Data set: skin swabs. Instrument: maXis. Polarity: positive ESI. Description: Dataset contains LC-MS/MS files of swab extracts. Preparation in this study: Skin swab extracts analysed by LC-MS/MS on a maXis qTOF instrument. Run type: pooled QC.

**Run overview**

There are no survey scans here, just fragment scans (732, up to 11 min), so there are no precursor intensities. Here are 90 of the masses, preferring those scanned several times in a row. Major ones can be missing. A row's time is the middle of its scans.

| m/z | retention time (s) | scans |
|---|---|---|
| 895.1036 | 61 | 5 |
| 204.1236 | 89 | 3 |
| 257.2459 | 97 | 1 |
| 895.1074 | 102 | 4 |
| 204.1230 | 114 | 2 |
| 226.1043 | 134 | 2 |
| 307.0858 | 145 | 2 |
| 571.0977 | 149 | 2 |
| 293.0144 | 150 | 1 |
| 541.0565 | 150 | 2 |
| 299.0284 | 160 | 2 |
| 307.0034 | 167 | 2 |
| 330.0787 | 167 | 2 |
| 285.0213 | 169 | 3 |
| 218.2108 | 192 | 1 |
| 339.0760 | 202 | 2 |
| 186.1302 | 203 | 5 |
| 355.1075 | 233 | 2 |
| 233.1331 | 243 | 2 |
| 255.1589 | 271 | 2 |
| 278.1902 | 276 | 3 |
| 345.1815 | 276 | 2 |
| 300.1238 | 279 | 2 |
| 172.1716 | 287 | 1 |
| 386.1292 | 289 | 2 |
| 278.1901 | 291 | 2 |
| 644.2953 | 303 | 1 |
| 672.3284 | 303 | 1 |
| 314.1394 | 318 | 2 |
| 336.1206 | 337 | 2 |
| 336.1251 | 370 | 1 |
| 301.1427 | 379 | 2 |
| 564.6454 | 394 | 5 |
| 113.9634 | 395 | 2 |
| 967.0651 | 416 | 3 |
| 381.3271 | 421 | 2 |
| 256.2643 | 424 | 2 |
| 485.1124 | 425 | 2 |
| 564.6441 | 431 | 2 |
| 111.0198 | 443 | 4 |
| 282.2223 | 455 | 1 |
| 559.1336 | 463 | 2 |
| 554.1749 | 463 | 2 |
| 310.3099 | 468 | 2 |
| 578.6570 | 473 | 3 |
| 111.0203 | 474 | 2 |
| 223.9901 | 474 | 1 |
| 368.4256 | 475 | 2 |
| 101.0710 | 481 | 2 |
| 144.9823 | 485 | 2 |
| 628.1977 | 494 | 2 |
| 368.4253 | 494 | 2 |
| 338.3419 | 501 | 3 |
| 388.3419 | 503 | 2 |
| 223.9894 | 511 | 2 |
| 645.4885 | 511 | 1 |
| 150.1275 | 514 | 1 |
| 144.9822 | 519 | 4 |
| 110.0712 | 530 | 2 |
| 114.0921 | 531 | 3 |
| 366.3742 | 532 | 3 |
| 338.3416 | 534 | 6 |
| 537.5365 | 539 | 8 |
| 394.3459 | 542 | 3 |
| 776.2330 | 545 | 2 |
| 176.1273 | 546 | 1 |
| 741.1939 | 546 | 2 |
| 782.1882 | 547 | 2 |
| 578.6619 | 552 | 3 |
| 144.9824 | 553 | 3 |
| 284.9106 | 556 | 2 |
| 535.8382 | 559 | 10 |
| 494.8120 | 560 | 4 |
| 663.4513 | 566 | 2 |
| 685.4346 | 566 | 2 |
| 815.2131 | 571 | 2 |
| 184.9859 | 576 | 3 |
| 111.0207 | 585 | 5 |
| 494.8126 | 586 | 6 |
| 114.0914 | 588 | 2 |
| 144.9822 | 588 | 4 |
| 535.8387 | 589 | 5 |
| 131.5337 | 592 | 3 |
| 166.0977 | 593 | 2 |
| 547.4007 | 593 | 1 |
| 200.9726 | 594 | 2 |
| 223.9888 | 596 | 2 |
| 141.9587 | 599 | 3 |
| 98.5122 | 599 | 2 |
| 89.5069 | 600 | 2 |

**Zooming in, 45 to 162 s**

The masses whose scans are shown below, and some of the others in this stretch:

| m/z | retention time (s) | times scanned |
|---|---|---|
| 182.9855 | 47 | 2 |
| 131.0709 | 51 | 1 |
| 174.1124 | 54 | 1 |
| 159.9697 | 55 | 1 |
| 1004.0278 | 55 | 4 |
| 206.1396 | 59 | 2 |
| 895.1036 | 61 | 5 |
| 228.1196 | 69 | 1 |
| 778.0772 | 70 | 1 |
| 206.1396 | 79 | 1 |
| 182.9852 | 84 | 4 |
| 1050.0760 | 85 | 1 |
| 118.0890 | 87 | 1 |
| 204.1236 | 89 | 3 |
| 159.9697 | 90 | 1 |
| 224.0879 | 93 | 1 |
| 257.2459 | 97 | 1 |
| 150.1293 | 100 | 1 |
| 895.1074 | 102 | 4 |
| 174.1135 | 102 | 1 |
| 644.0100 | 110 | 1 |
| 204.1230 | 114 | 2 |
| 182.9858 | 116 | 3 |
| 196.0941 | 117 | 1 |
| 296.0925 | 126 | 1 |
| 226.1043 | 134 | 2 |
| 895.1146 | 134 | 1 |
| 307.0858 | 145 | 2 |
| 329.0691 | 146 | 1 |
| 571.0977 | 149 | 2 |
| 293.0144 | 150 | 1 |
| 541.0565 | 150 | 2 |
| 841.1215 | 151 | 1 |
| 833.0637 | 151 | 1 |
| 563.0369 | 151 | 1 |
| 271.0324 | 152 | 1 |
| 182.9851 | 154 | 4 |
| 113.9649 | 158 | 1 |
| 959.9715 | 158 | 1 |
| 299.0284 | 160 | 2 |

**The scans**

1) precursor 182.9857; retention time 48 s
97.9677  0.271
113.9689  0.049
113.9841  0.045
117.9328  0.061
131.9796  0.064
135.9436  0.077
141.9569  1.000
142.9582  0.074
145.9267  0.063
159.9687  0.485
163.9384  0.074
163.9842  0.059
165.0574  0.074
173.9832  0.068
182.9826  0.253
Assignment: Likely inorganic or metal-containing ion.

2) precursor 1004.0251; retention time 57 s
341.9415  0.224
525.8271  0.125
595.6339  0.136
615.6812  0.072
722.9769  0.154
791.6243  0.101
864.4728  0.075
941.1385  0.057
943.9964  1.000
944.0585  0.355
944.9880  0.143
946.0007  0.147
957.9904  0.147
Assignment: Losses from the precursor: C2H6O to 957.9904, C2H4O2 to 943.9964. No formula scored well. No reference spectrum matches.

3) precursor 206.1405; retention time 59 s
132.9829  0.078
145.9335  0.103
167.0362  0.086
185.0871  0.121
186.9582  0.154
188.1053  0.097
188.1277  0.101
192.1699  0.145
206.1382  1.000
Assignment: Best ion formula, uncertain: C9H20NO4+. A better scan would help confirm this.

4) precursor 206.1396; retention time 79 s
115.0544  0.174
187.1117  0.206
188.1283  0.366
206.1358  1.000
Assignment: Best ion formula, uncertain: C9H20NO4+.

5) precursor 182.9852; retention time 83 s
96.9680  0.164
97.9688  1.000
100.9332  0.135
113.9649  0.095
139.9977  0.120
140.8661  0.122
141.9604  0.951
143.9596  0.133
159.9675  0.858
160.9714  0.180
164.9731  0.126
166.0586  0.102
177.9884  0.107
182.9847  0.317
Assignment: Reads as iron adduct ion (FeC5H7N2O2+).

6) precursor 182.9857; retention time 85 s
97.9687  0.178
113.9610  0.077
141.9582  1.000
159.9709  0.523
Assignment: Likely inorganic or metal-containing ion.

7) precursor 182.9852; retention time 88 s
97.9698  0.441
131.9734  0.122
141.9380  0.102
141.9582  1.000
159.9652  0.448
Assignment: Likely inorganic or metal-containing ion.

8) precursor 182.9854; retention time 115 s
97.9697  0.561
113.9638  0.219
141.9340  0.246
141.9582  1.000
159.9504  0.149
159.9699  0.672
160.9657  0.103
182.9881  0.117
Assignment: Likely inorganic or metal-containing ion.

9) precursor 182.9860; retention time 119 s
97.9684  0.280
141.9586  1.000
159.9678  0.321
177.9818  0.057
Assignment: Likely inorganic or metal-containing ion.

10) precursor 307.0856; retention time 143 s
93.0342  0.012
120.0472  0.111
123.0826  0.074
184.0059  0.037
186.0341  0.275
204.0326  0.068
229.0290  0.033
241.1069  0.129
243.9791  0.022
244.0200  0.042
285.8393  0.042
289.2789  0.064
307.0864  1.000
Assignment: C13H15N4O3S+; most likely C13H14N4O3S as [M+H]+. No structure assigned.
Annotated peaks: 93.0342 C6H5O+; 120.0472 C4H10NOS+; 184.0059 C7H6NO3S+; 186.0341 C6H8N3O2S+; 241.1069 C13H13N4O+; 244.0200 C11H6N3O2S+; 307.0864 C13H15N4O3S+ (precursor)
Candidates for C13H14N4O3S [M+H]+, with the chance of each: formylsulfamethin, Cc1cc(NS(=O)(=O)c2ccc(NC=O)cc2)nc(C)n1 (0.14); C=Nc1ccc(S(=O)(=O)Nc2nc(C)cc(C)n2)cc1O (in silico) (0.11); Cc1cc(C)nc(NS(=O)(=O)c2ccc(NC=O)cc2)n1 (0.09); 4-[(4,6-dimethylpyrimidin-2-yl)sulfamoyl]benzamide, Cc1cc(C)nc(NS(=O)(=O)c2ccc(C(N)=O)cc2)n1 (0.05); something else (0.61)

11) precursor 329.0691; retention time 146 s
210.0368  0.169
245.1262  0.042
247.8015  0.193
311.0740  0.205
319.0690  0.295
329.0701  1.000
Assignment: Appears at about the same time as scan 10, and the two masses fit one molecule, C13H14N4O3S, as [M+H]+ there and [M+Na]+ here. So this ion is probably C13H14N4NaO3S+.

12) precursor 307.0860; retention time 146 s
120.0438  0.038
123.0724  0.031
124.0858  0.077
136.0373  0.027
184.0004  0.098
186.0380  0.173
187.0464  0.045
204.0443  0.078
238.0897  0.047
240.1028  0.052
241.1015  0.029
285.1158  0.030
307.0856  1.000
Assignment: C13H15N4O3S+; most likely C13H14N4O3S as [M+H]+. No structure assigned.
Annotated peaks: 120.0438 C7H6NO+; 124.0858 C6H10N3+; 186.0380 C11H8NS+; 204.0443 C6H10N3O3S+; 307.0856 C13H15N4O3S+ (precursor)
Candidates for C13H14N4O3S [M+H]+, with the chance of each: formylsulfamethin, Cc1cc(NS(=O)(=O)c2ccc(NC=O)cc2)nc(C)n1 (0.17); C=Nc1ccc(S(=O)(=O)Nc2nc(C)cc(C)n2)cc1O (in silico) (0.07); C=Nc1ccc(S(=O)(=O)Nc2nc(C)cc(C)n2)c(O)c1 (in silico) (0.03); something else (0.73)

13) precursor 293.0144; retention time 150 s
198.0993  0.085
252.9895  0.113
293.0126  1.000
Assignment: Composition C9H10N4NaO2S2+; not identified further. Another ion of the same compound would help confirm this.

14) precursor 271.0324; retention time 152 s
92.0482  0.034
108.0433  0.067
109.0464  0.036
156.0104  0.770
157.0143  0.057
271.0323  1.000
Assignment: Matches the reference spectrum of sulfamethizole. Formula C9H10N4O2S2, ion [M+H]+, structure Cc1nnc(NS(=O)(=O)c2ccc(N)cc2)s1.
Annotated peaks: 92.0482 C6H6N+ (*c1ccc(N)cc1); 108.0433 C6H6NO+; 156.0104 C6H6NO2S+ (*S(=O)(=O)c1ccc(N)cc1); 271.0323 C9H11N4O2S2+ (precursor)

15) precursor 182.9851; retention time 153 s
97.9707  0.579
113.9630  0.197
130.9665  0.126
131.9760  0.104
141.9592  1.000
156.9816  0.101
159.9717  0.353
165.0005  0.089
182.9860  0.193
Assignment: Likely inorganic or metal-containing ion.

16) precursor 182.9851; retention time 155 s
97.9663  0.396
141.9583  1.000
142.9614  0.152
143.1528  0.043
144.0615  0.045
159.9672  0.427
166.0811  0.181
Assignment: Likely inorganic or metal-containing ion.

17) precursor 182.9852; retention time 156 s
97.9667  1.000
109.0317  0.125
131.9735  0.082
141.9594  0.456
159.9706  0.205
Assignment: Likely inorganic or metal-containing ion. A better scan would help confirm this.

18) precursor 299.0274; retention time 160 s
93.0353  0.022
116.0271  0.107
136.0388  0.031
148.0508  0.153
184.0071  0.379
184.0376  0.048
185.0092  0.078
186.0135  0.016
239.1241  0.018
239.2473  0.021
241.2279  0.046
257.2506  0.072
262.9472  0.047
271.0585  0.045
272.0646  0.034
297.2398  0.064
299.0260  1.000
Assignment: Best ion formula, uncertain: C10H11N4O3S2+.
Annotated peaks: 116.0271 C3H6N3S+; 136.0388 C7H6NO2+; 148.0508 C7H6N3O+; 184.0071 C7H6NO3S+; 299.0260 C10H11N4O3S2+ (precursor)

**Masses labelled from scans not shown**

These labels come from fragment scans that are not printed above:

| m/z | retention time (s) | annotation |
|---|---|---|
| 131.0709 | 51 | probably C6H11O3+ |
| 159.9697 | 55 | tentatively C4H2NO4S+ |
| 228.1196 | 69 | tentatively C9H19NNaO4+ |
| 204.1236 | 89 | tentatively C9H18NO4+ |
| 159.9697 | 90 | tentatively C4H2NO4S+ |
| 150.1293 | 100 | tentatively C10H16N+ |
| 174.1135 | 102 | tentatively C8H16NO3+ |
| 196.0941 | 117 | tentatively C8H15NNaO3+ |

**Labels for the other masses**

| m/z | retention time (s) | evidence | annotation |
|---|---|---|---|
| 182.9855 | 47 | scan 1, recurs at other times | probably an inorganic or metal-containing ion (perhaps background, or a peak's tail) |
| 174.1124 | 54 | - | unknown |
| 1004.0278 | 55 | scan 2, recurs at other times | unknown (perhaps background, or a peak's tail) |
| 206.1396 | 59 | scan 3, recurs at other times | tentatively C9H20NO4+ (perhaps background, or a peak's tail) |
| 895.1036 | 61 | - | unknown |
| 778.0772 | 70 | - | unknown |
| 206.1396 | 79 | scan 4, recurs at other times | tentatively C9H20NO4+ (perhaps background, or a peak's tail) |
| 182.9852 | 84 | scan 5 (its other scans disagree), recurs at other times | probably an iron adduct ion (perhaps background, or a peak's tail) |
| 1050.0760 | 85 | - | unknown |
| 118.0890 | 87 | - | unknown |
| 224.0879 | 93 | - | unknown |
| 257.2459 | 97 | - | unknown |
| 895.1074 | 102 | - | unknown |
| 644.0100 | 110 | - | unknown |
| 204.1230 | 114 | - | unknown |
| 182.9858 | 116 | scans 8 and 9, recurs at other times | probably an inorganic or metal-containing ion (perhaps background, or a peak's tail) |
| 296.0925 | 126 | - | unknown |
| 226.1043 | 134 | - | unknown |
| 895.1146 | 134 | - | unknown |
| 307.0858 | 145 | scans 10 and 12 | probably C13H14N4O3S [M+H]+ |
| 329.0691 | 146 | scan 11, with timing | probably [M+Na]+ of the molecule that gives 307.0858 (C13H14N4O3S) |
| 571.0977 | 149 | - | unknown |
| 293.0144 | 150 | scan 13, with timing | probably [M+Na]+ of the molecule that gives 271.0324 (putatively sulfamethizole), often an added standard |
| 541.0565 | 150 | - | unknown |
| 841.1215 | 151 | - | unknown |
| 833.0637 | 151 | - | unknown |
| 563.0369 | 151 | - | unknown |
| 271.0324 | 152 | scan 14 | putatively sulfamethizole, C9H10N4O2S2 [M+H]+, often an added standard |
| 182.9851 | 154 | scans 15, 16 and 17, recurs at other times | probably an inorganic or metal-containing ion (perhaps background, or a peak's tail) |
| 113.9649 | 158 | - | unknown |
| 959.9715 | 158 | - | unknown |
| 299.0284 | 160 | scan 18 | tentatively C10H11N4O3S2+ |

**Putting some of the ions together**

- At 145 s, 2 masses probably come from one molecule, C13H14N4O3S: 307.0858 [M+H]+ and 329.0691 [M+Na]+.
- At 152 s, 2 masses probably come from one molecule, putatively sulfamethizole (C9H10N4O2S2), often an added standard: 271.0324 [M+H]+ and 293.0144 [M+Na]+.